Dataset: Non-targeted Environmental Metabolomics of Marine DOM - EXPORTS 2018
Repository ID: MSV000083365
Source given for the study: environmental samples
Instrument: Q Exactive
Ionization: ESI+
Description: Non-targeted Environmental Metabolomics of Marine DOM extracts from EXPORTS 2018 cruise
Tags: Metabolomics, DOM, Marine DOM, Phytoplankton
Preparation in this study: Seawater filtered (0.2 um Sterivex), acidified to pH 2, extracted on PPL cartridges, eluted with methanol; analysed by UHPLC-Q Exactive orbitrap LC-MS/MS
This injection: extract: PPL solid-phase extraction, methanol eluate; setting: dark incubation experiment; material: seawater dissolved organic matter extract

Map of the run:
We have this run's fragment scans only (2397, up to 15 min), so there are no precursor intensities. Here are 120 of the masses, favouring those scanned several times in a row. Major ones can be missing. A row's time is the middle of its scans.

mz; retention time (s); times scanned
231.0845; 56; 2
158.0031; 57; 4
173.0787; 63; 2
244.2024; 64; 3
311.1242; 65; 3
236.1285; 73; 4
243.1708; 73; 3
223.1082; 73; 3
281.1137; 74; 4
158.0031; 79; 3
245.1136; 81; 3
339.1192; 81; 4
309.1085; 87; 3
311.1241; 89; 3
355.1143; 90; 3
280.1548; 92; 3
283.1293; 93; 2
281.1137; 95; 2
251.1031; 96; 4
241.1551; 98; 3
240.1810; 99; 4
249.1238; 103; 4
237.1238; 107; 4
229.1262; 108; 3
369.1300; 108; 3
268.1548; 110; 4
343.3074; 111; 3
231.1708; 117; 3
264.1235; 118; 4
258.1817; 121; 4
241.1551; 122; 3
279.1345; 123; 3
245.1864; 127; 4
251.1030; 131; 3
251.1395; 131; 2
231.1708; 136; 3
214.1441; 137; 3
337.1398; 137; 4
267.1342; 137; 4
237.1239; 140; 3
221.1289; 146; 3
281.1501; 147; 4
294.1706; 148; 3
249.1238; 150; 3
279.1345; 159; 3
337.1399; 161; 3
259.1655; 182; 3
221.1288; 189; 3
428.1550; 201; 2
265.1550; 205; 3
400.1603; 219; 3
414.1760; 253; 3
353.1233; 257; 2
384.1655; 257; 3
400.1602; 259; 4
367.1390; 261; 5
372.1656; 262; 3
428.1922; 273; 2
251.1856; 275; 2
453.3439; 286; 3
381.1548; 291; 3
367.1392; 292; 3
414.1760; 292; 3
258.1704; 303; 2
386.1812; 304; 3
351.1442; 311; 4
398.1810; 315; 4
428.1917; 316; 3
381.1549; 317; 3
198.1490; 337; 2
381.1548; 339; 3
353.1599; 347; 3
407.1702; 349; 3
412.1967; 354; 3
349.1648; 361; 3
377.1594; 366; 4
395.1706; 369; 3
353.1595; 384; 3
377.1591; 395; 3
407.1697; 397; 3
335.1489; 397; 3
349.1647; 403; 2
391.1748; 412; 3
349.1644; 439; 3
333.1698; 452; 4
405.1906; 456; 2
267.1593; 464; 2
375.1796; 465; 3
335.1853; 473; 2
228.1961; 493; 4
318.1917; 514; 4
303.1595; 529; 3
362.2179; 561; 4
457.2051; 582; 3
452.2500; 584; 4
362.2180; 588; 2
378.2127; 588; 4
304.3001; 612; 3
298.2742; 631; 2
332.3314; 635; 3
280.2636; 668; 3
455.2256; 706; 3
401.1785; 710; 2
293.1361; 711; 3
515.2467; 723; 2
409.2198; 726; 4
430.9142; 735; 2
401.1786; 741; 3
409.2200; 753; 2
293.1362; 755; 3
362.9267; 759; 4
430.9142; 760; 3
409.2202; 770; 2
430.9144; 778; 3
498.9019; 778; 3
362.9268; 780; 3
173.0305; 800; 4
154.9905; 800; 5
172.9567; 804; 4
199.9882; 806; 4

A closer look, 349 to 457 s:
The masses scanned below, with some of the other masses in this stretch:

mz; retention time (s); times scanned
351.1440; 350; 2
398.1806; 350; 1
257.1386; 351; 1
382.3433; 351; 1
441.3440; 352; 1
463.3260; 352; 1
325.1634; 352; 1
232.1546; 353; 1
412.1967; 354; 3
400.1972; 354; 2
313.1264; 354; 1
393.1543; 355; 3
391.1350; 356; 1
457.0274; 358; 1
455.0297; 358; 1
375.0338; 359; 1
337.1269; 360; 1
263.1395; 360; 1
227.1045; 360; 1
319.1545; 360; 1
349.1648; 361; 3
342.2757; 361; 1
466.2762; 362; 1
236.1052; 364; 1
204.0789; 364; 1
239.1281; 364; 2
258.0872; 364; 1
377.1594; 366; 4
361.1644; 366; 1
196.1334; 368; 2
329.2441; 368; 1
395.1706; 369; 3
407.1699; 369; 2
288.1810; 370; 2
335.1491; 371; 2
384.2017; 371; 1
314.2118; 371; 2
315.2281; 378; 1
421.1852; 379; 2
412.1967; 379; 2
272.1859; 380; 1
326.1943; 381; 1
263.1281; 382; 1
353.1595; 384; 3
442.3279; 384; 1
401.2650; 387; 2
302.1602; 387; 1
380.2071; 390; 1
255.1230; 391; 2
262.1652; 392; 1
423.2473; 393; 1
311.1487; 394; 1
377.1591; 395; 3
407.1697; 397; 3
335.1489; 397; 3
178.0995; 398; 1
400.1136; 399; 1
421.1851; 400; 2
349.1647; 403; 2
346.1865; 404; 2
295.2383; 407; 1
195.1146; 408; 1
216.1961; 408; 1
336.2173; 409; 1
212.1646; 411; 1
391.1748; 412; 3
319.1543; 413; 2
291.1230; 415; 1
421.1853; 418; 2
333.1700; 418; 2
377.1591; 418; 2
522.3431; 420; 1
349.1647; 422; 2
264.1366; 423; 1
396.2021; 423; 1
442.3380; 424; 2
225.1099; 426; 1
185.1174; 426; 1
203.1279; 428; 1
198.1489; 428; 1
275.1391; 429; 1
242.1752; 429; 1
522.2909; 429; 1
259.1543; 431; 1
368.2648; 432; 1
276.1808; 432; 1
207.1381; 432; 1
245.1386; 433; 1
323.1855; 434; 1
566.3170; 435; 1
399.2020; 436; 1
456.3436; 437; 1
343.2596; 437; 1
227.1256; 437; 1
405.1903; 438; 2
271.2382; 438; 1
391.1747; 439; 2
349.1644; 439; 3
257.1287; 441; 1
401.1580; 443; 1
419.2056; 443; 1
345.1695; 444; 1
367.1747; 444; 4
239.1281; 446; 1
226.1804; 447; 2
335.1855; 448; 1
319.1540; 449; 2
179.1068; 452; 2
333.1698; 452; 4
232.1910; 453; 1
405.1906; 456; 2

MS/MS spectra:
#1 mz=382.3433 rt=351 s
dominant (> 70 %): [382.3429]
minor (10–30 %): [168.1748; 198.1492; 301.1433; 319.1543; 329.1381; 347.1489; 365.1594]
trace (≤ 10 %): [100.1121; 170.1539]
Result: Fragments with one fitting formula: 170.1539 C10H20NO+, 168.1748 C11H22N+, 100.1121 C6H14N+. No formula scored well. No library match.

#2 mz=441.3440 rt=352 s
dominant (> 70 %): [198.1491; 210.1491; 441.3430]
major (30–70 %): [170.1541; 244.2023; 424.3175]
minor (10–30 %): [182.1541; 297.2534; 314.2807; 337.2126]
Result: C23H45N4O4+; most likely C23H44N4O4 as [M+H]+. No structure assigned. Estimated probability 0.97.
Peak assignments:
- 441.3430 = C23H45N4O4+ (precursor)
- 424.3175 = C23H42N3O4+
- 314.2807 = C17H36N3O2+
- 297.2534 = C17H33N2O2+
- 244.2023 = C12H26N3O2+
- 210.1491 = C12H20NO2+
- 198.1491 = C11H20NO2+
- 182.1541 = C11H20NO+
- 170.1541 = C10H20NO+

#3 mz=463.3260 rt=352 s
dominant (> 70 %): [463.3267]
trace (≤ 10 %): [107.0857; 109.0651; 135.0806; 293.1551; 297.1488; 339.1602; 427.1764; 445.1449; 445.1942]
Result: Appears at about the same time as scan 2, and the two masses fit one molecule, C23H44N4O4, as [M+H]+ there and [M+Na]+ here. The ion is then C23H44N4NaO4+.
Peak assignments:
- 463.3267 = C23H44N4NaO4+ (precursor)
- 135.0806 = C9H11O+
- 109.0651 = C7H9O+
- 107.0857 = C8H11+

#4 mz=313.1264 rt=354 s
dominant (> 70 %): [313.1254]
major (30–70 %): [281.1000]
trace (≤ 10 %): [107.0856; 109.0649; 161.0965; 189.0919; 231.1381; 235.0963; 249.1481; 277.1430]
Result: Precursor loses CH4O to 281.1000. Fragments with one fitting formula: 109.0649 C7H9O+, 107.0856 C8H11+. Ranked ion formulas (unconfirmed): C13H22NaO7+, score 0.10; C19H21O2S+, score 0.09. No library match.

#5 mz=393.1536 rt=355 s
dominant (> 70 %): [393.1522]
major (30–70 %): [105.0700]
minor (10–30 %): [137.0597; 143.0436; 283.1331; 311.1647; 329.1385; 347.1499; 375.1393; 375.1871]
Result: Precursor loses CH2O2 + H2O to 329.1385. Fragments with one fitting formula: 105.0700 C8H9+. No formula scored well. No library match.

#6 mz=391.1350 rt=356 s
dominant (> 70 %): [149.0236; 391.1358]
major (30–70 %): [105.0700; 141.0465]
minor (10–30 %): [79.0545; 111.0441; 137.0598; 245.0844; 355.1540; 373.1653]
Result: Fragments with one fitting formula: 137.0598 C8H9O2+, 111.0441 C6H7O2+, 105.0700 C8H9+, 79.0545 C6H7+. No formula scored well. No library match.

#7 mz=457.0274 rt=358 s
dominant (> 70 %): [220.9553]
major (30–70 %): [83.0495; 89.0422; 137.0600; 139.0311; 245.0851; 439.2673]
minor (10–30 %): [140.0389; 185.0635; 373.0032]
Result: Fragments with one fitting formula: 137.0600 C8H9O2+, 83.0495 C5H7O+. No formula scored well. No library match.

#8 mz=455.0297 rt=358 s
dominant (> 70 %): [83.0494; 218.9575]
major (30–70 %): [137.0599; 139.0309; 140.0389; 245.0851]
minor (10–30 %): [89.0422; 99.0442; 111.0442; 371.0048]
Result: Fragments with one fitting formula: 137.0599 C8H9O2+, 111.0442 C6H7O2+, 99.0442 C5H7O2+, 83.0494 C5H7O+. No formula scored well. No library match.

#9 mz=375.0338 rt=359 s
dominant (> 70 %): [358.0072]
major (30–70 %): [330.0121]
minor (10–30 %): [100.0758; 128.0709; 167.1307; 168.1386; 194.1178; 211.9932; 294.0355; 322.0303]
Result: Precursor loses NH3 to 358.0072, CH3NO to 330.0121. Ranked ion formulas (unconfirmed): C11H12N4O9P+, score 0.72; C15H17Cl2N2O3S+, score 0.20. The first would be C11H11N4O9P as [M+H]+. If C11H12N4O9P+: peaks explained: 358.0072 C11H9N3O9P+, 330.0121 C10H9N3O8P+. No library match.

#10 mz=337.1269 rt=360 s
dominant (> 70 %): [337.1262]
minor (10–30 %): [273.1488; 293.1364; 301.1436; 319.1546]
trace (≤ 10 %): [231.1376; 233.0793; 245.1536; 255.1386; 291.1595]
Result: Probably not a sample metabolite as such: calcium adduct ion, CaC15H25N2O2S+. Estimated probability 0.61.

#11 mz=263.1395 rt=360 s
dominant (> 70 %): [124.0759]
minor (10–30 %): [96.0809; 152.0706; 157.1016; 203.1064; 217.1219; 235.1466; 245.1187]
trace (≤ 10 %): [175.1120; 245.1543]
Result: Tentative composition C14H19N2O3+. Estimated probability 0.80.
Peak assignments:
- 203.1064 = C13H15O2+
- 175.1120 = C12H15O+
- 157.1016 = C12H13+
- 152.0706 = C8H10NO2+
- 124.0759 = C7H10NO+
- 96.0809 = C6H10N+

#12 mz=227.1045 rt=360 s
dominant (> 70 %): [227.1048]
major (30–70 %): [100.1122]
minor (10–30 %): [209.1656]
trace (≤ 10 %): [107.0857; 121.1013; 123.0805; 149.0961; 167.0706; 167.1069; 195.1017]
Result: The ion is C13H16NaO2+. Another ion of the same compound would help confirm this.

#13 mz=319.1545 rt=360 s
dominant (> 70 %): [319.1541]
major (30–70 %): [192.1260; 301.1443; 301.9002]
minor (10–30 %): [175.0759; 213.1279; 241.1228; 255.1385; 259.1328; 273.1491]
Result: The ion is C18H23O5+. Estimated probability 1.00.
Peak assignments:
- 319.1541 = C18H23O5+ (precursor)
- 301.1443 = C18H21O4+
- 273.1491 = C17H21O3+
- 259.1328 = C16H19O3+
- 255.1385 = C17H19O2+
- 241.1228 = C16H17O2+
- 213.1279 = C15H17O+
- 175.0759 = C11H11O2+

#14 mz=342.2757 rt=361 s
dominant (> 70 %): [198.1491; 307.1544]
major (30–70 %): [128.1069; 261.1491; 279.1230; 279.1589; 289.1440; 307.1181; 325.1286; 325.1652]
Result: The ion is C18H36N3O3+. This scan alone may not settle the call. Much of the strong signal is not assigned to this ion.

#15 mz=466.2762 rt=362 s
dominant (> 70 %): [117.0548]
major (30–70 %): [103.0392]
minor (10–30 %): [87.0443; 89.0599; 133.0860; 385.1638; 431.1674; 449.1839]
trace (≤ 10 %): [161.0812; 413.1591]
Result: Fragments with one fitting formula: 161.0812 C7H13O4+, 133.0860 C6H13O3+, 117.0548 C5H9O3+, 103.0392 C4H7O3+, 89.0599 C4H9O2+, 87.0443 C4H7O2+. Commonly read as 89.0599 (polyethylene glycol unit), though other structures fit. No formula scored well. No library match.

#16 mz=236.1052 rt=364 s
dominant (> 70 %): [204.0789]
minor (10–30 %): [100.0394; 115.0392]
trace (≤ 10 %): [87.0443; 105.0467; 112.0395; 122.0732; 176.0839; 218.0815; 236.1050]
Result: C10H19ClNO3+; most likely C10H18ClNO3 as [M+H]+. No structure assigned. Estimated probability 0.82.
Peak assignments:
- 236.1050 = C10H19ClNO3+ (precursor)
- 204.0789 = C9H15ClNO2+
- 122.0732 = C5H13ClN+
- 115.0392 = C5H7O3+
- 100.0394 = C4H6NO2+
Candidates for C10H18ClNO3 [M+H]+, with the chance of each:
- COC(=O)CCC(=O)NCCCCCCl (in silico), p=0.23
- something else, p=0.77

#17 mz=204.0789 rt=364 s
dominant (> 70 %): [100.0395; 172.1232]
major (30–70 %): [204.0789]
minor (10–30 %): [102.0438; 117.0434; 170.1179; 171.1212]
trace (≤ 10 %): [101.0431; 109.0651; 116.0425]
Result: Tentative composition C9H15ClNO2+. May be an in-source fragment.

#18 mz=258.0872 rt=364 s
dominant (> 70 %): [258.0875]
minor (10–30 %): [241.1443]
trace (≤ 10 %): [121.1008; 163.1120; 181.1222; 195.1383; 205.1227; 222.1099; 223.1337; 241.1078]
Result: Comes out with scan 16, and together they fit one molecule, C10H18ClNO3, as [M+H]+ there and [M+Na]+ here. So this ion is probably C10H18ClNNaO3+.
Peak assignments:
- 258.0875 = C10H18ClNNaO3+ (precursor)
- 222.1099 = C10H17NNaO3+
- 121.1008 = C9H13+

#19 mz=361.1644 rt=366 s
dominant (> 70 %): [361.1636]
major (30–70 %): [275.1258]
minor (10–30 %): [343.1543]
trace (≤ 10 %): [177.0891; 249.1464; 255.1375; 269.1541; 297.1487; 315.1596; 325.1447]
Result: The ion is C20H25O6+. This scan alone may not settle the call.

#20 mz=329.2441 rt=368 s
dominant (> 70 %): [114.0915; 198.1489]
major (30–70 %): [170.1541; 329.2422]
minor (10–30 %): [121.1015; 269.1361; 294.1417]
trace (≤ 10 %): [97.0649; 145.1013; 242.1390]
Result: Tentative composition C17H33N2O4+. Estimated probability 0.64.
Peak assignments:
- 329.2422 = C17H33N2O4+ (precursor)
- 242.1390 = C12H20NO4+
- 198.1489 = C11H20NO2+
- 170.1541 = C10H20NO+
- 145.1013 = C11H13+
- 121.1015 = C9H13+
- 114.0915 = C6H12NO+
- 97.0649 = C6H9O+

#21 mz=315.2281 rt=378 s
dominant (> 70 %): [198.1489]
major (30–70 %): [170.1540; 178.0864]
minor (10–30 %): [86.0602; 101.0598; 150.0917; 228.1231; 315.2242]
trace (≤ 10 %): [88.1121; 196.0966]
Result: C16H31N2O4+; most likely C16H30N2O4 as [M+H]+. No structure assigned. Estimated probability 0.94. Likely class: Carboxylic acids and derivatives.
Peak assignments:
- 228.1231 = C11H18NO4+
- 198.1489 = C11H20NO2+
- 170.1540 = C10H20NO+
- 150.0917 = C9H12NO+
- 101.0598 = C5H9O2+
- 88.1121 = C5H14N+
- 86.0602 = C4H8NO+

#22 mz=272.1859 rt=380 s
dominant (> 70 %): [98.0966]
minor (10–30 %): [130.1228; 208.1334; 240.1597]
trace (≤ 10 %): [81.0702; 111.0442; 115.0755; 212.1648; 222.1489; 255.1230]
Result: The ion is C14H26NO4+. Estimated probability 1.00.
Peak assignments:
- 240.1597 = C13H22NO3+
- 222.1489 = C13H20NO2+
- 212.1648 = C12H22NO2+
- 208.1334 = C12H18NO2+
- 130.1228 = C7H16NO+
- 111.0442 = C6H7O2+
- 98.0966 = C6H12N+
- 81.0702 = C6H9+

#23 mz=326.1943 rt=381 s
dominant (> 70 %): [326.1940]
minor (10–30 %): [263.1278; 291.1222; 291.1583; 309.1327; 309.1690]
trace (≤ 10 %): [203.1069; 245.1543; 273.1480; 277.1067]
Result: Precursor loses H2O + NH3 to 291.1583. No formula scored well. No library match.

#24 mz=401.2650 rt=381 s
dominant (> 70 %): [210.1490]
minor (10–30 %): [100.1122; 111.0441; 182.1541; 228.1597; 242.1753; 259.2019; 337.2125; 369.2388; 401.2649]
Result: C20H37N2O6+; most likely C20H36N2O6 as [M+H]+. No structure assigned. Estimated probability 1.00. Likely class: Fatty Acyls.
Peak assignments:
- 401.2649 = C20H37N2O6+ (precursor)
- 369.2388 = C19H33N2O5+
- 337.2125 = C18H29N2O4+
- 259.2019 = C13H27N2O3+
- 242.1753 = C13H24NO3+
- 228.1597 = C12H22NO3+
- 210.1490 = C12H20NO2+
- 182.1541 = C11H20NO+
- 111.0441 = C6H7O2+
- 100.1122 = C6H14N+
Candidates for C20H36N2O6 [M+H]+, with the chance of each:
- COC(=O)CCCCC(=O)NCCCCCCNC(=O)CCCCC(=O)OC, p=0.24
- O=C(O)CCCCCC(=O)NCCCCCCNC(=O)CCCCCC(=O)O, p=0.03
- something else, p=0.73

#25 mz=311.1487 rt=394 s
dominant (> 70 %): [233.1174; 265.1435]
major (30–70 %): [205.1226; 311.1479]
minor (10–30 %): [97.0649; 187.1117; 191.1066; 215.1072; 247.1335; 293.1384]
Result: C16H23O6+; most likely C16H22O6 as [M+H]+. No structure assigned. Estimated probability 0.96.
Peak assignments:
- 311.1479 = C16H23O6+ (precursor)
- 293.1384 = C16H21O5+
- 265.1435 = C15H21O4+
- 247.1335 = C15H19O3+
- 233.1174 = C14H17O3+
- 215.1072 = C14H15O2+
- 205.1226 = C13H17O2+
- 191.1066 = C12H15O2+
- 187.1117 = C13H15O+
- 97.0649 = C6H9O+

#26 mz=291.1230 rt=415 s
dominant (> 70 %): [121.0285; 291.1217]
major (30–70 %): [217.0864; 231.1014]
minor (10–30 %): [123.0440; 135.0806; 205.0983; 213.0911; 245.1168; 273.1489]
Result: C16H19O5+; most likely C16H18O5 as [M+H]+. No structure assigned. Estimated probability 0.84.
Peak assignments:
- 291.1217 = C16H19O5+ (precursor)
- 245.1168 = C15H17O3+
- 231.1014 = C14H15O3+
- 217.0864 = C13H13O3+
- 213.0911 = C14H13O2+
- 135.0806 = C9H11O+
- 123.0440 = C7H7O2+
- 121.0285 = C7H5O2+

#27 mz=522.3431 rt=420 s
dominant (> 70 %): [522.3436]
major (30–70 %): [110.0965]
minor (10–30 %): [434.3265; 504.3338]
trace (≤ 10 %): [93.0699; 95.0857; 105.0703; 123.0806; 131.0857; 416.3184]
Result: The ion is C29H48NO7+. Estimated probability 0.99.
Peak assignments:
- 522.3436 = C29H48NO7+ (precursor)
- 504.3338 = C29H46NO6+
- 434.3265 = C26H44NO4+
- 131.0857 = C10H11+
- 110.0965 = C7H12N+
- 105.0703 = C8H9+
- 95.0857 = C7H11+
- 93.0699 = C7H9+

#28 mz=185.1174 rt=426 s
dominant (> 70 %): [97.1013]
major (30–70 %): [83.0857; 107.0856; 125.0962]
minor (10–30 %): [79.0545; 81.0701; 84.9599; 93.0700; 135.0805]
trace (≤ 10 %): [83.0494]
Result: The ion is C10H17O3+. Estimated probability 1.00.
Peak assignments:
- 135.0805 = C9H11O+
- 125.0962 = C8H13O+
- 107.0856 = C8H11+
- 97.1013 = C7H13+
- 93.0700 = C7H9+
- 83.0857 = C6H11+
- 83.0494 = C5H7O+
- 81.0701 = C6H9+
- 79.0545 = C6H7+

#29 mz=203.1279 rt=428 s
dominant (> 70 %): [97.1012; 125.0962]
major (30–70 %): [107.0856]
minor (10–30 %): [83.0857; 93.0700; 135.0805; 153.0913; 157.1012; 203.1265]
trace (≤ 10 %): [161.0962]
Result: Tentatively COC(=O)CCCCCCCC(=O)O (C10H18O4, [M+H]+). Estimated probability 0.63.
Peak assignments:
- 203.1265 = C10H19O4+ (precursor)
- 153.0913 = C9H13O2+
- 135.0805 = C9H11O+
- 125.0962 = C8H13O+
- 107.0856 = C8H11+
- 97.1012 = C7H13+
- 93.0700 = C7H9+
- 83.0857 = C6H11+
Candidates for C10H18O4 [M+H]+, with the chance of each:
- COC(=O)CCCCCCCC(=O)O, p=0.63
- Sebacic acid, O=C(O)CCCCCCCCC(=O)O, p=0.09
- something else, p=0.28

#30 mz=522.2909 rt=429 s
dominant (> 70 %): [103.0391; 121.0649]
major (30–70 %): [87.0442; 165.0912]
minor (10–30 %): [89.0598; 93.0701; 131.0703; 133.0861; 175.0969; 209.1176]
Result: C24H44NO11+; most likely C24H40O11 as [M+NH4]+. No structure assigned. Estimated probability 0.99. Likely class: Phenol ethers.
Peak assignments:
- 209.1176 = C12H17O3+
- 175.0969 = C8H15O4+
- 165.0912 = C10H13O2+
- 133.0861 = C6H13O3+
- 131.0703 = C6H11O3+
- 121.0649 = C8H9O+
- 103.0391 = C4H7O3+
- 93.0701 = C7H9+
- 89.0598 = C4H9O2+
- 87.0442 = C4H7O2+
Candidates for C24H40O11 [M+NH4]+, with the chance of each:
- O=C(O)COCCOCCOCCOCCOCCOCCOCCOCCOc1ccccc1, p=0.27
- something else, p=0.73

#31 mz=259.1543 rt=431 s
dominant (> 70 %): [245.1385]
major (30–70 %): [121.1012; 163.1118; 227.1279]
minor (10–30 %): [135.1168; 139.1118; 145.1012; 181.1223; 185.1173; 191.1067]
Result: C13H23O5+; most likely C13H22O5 as [M+H]+. No structure assigned. Estimated probability 0.96.
Peak assignments:
- 245.1385 = C12H21O5+
- 227.1279 = C12H19O4+
- 191.1067 = C12H15O2+
- 185.1173 = C10H17O3+
- 181.1223 = C11H17O2+
- 163.1118 = C11H15O+
- 145.1012 = C11H13+
- 139.1118 = C9H15O+
- 135.1168 = C10H15+
- 121.1012 = C9H13+

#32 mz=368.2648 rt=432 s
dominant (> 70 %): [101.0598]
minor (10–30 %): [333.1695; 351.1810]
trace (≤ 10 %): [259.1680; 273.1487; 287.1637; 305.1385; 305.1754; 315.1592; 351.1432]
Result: C17H38NO7+; most likely C17H34O7 as [M+NH4]+. No structure assigned. Estimated probability 0.91.
Peak assignments:
- 101.0598 = C5H9O2+

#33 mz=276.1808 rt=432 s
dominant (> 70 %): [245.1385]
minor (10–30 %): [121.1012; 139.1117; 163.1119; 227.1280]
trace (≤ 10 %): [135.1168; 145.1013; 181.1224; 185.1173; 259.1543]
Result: Elutes with scan 31, and the two masses fit one molecule, C13H22O5, as [M+H]+ there and [M+NH4]+ here. So this ion is probably C13H26NO5+.
Peak assignments:
- 259.1543 = C13H23O5+
- 245.1385 = C12H21O5+
- 227.1280 = C12H19O4+
- 185.1173 = C10H17O3+
- 181.1224 = C11H17O2+
- 163.1119 = C11H15O+
- 145.1013 = C11H13+
- 139.1117 = C9H15O+
- 135.1168 = C10H15+
- 121.1012 = C9H13+

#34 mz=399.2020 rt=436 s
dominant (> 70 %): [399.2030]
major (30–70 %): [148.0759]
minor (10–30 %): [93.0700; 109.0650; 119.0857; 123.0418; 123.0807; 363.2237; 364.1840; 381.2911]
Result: Tentative composition C20H31O8+. Another ion of the same compound would help confirm this. Estimated probability 0.65.
Peak assignments:
- 399.2030 = C20H31O8+ (precursor)
- 119.0857 = C9H11+
- 109.0650 = C7H9O+
- 93.0700 = C7H9+

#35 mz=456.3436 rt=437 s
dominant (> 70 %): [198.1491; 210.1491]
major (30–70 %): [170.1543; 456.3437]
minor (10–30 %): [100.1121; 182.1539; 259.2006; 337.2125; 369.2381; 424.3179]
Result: C24H46N3O5+; most likely C24H45N3O5 as [M+H]+. No structure assigned. Estimated probability 0.93.
Peak assignments:
- 456.3437 = C24H46N3O5+ (precursor)
- 424.3179 = C23H42N3O4+
- 369.2381 = C19H33N2O5+
- 210.1491 = C12H20NO2+
- 198.1491 = C11H20NO2+
- 182.1539 = C11H20NO+
- 170.1543 = C10H20NO+
- 100.1121 = C6H14N+

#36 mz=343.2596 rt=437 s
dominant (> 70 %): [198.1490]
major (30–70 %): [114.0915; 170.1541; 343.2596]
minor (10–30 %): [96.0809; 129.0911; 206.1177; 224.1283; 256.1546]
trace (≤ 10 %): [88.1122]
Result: C18H35N2O4+; most likely C18H34N2O4 as [M+H]+. No structure assigned. Estimated probability 1.00.
Peak assignments:
- 343.2596 = C18H35N2O4+ (precursor)
- 256.1546 = C13H22NO4+
- 198.1490 = C11H20NO2+
- 170.1541 = C10H20NO+
- 129.0911 = C7H13O2+
- 114.0915 = C6H12NO+
- 96.0809 = C6H10N+
- 88.1122 = C5H14N+
Candidates for C18H34N2O4 [M+H]+, with the chance of each:
- CCCCCNC(=O)CCCCC(=O)NCCCCCC(=O)OC (in silico), p=0.18
- something else, p=0.82

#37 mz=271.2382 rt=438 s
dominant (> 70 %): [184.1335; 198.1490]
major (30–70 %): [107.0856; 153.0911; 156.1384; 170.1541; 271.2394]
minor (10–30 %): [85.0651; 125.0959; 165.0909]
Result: C15H31N2O2+; most likely C15H30N2O2 as [M+H]+. No structure assigned. Estimated probability 0.95.
Peak assignments:
- 271.2394 = C15H31N2O2+ (precursor)
- 198.1490 = C11H20NO2+
- 184.1335 = C10H18NO2+
- 170.1541 = C10H20NO+
- 156.1384 = C9H18NO+
- 125.0959 = C8H13O+
- 107.0856 = C8H11+
- 85.0651 = C5H9O+

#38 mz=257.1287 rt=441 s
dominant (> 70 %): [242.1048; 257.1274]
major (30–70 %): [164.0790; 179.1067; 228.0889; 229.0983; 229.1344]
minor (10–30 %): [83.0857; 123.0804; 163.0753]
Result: The ion is C15H17N2O2+. Estimated probability 1.00.
Peak assignments:
- 257.1274 = C15H17N2O2+ (precursor)
- 242.1048 = C14H14N2O2+•
- 229.1344 = C14H17N2O+
- 229.0983 = C13H13N2O2+
- 228.0889 = C13H12N2O2+•
- 179.1067 = C11H15O2+
- 163.0753 = C10H11O2+
- 83.0857 = C6H11+

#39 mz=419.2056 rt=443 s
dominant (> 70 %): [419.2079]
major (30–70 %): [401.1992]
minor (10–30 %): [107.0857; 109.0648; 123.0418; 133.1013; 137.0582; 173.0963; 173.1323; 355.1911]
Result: Tentative composition C23H31O7+. This scan alone may not settle the call. Estimated probability 0.88.
Peak assignments:
- 419.2079 = C23H31O7+ (precursor)
- 355.1911 = C22H27O4+
- 173.1323 = C13H17+
- 173.0963 = C12H13O+
- 133.1013 = C10H13+
- 109.0648 = C7H9O+
- 107.0857 = C8H11+

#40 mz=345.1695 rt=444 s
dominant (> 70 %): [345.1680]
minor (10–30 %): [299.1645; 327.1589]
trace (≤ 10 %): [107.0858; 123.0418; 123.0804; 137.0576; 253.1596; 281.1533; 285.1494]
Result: Tentative composition C20H25O5+. Estimated probability 0.63.
Peak assignments:
- 345.1680 = C20H25O5+ (precursor)
- 327.1589 = C20H23O4+
- 299.1645 = C19H23O3+
- 285.1494 = C18H21O3+
- 281.1533 = C19H21O2+
- 253.1596 = C18H21O+
- 107.0858 = C8H11+

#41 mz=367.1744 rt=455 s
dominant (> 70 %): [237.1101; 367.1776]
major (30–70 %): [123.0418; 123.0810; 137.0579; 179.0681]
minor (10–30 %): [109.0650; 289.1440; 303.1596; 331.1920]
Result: Tentative composition C19H27O7+. This scan alone may not settle the call. Estimated probability 0.84.
Peak assignments:
- 367.1776 = C19H27O7+ (precursor)
- 303.1596 = C18H23O4+
- 289.1440 = C17H21O4+
- 109.0650 = C7H9O+
Candidates for C19H26O7 [M+H]+, with the chance of each:
- COC(=O)C1(O)C(=O)C2(CC=C(C)C)CC(O)C(C)(C)OC2=C1C(C)=O, p=0.08
- COC(=O)C12OC3CC14CC(O)C(C)(C)OC4=C(C(C)=O)C2(O)C3(C)C, p=0.04
- something else, p=0.88

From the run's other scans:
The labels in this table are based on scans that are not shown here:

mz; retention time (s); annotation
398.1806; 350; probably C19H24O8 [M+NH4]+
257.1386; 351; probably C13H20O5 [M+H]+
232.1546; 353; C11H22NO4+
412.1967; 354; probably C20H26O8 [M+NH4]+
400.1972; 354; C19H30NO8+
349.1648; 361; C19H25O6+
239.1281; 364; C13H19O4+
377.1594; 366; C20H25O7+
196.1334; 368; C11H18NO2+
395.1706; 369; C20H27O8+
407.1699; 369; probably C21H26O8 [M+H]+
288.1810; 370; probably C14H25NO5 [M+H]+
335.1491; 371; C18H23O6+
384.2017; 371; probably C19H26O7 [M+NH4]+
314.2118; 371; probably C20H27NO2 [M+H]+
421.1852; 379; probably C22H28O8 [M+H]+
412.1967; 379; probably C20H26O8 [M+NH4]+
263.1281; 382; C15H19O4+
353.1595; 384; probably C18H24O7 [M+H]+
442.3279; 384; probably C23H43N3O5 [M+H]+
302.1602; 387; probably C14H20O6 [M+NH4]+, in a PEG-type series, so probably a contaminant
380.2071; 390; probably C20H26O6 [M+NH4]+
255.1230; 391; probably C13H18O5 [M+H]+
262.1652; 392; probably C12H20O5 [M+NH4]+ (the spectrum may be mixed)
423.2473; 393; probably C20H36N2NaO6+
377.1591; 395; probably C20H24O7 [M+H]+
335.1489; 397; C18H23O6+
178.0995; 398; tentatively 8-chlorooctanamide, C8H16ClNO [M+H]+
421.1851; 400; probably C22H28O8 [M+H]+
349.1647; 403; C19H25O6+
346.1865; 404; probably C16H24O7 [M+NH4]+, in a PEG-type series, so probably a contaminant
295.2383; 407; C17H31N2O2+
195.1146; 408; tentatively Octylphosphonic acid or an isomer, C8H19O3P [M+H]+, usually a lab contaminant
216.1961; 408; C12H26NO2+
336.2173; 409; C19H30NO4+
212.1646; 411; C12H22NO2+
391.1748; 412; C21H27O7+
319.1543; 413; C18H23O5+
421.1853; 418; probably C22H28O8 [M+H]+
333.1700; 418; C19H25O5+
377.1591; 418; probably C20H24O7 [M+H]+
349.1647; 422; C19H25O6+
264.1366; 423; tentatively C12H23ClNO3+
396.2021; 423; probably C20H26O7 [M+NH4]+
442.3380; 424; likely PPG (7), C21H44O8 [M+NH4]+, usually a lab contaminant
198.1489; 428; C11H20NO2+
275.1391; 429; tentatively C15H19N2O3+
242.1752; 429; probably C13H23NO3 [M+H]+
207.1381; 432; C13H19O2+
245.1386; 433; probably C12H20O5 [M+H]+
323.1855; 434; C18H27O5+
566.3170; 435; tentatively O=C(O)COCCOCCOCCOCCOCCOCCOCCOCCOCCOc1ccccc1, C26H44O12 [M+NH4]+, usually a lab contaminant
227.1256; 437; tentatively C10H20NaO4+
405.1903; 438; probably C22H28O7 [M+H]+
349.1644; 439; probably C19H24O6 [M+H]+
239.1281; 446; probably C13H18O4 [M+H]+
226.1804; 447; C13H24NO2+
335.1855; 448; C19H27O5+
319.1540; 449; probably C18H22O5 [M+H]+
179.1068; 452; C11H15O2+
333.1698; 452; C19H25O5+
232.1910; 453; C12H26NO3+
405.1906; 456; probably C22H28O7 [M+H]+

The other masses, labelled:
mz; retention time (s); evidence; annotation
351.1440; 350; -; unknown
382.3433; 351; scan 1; unknown
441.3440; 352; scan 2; probably C23H44N4O4 [M+H]+
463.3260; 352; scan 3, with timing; probably [M+Na]+ of the molecule that gives 441.3440 (C23H44N4O4)
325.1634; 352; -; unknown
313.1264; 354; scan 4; unknown
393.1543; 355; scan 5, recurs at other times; unknown (perhaps background, or a peak's tail)
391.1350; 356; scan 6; unknown
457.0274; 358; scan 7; unknown
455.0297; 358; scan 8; unknown
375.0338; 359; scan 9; unknown
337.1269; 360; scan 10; probably a calcium adduct ion
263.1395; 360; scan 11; tentatively C14H19N2O3+
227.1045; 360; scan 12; probably C13H16NaO2+
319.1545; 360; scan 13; C18H23O5+
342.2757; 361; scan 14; probably C18H36N3O3+ (the spectrum may be mixed)
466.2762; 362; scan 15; unknown
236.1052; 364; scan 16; probably C10H18ClNO3 [M+H]+
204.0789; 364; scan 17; tentatively C9H15ClNO2+
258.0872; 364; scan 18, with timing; probably [M+Na]+ of the molecule that gives 236.1052 (C10H18ClNO3)
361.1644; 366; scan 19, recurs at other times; probably C20H25O6+ (perhaps background, or a peak's tail)
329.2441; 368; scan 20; tentatively C17H33N2O4+
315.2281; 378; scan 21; probably C16H30N2O4 [M+H]+
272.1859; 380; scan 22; C14H26NO4+
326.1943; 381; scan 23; unknown
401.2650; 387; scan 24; probably C20H36N2O6 [M+H]+
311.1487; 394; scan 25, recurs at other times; probably C16H22O6 [M+H]+ (perhaps background, or a peak's tail)
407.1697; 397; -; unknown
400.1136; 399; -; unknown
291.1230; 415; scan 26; probably C16H18O5 [M+H]+
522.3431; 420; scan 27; C29H48NO7+
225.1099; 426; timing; probably [M+Na]+ of the molecule that gives 203.1279 (tentatively COC(=O)CCCCCCCC(=O)O)
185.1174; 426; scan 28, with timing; probably [M+H-H2O]+ of the molecule that gives 203.1279 (tentatively COC(=O)CCCCCCCC(=O)O)
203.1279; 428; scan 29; tentatively COC(=O)CCCCCCCC(=O)O, C10H18O4 [M+H]+
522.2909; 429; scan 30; probably C24H40O11 [M+NH4]+, in a PEG-type series, so probably a contaminant
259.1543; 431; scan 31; probably C13H22O5 [M+H]+
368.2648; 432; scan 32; probably C17H34O7 [M+NH4]+
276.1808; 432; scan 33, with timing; probably [M+NH4]+ of the molecule that gives 259.1543 (C13H22O5)
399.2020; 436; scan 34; tentatively C20H31O8+
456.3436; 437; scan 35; probably C24H45N3O5 [M+H]+
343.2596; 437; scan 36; probably C18H34N2O4 [M+H]+
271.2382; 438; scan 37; probably C15H30N2O2 [M+H]+
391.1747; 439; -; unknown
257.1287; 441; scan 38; C15H17N2O2+
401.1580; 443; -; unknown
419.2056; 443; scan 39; tentatively C23H31O7+
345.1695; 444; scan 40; tentatively C20H25O5+
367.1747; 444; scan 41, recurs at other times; tentatively C19H27O7+ (perhaps background, or a peak's tail)

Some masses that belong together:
- At 352 s, 2 masses probably come from one molecule, C23H44N4O4: 441.3440 [M+H]+ and 463.3260 [M+Na]+.
- At 364 s, 2 masses probably come from one molecule, C10H18ClNO3: 236.1052 [M+H]+ and 258.0872 [M+Na]+.
- At 428 s, 3 masses probably come from one molecule, tentatively COC(=O)CCCCCCCC(=O)O (C10H18O4): 203.1279 [M+H]+, 225.1099 [M+Na]+ and 185.1174 [M+H-H2O]+.
- At 431 s, 2 masses probably come from one molecule, C13H22O5: 259.1543 [M+H]+ and 276.1808 [M+NH4]+.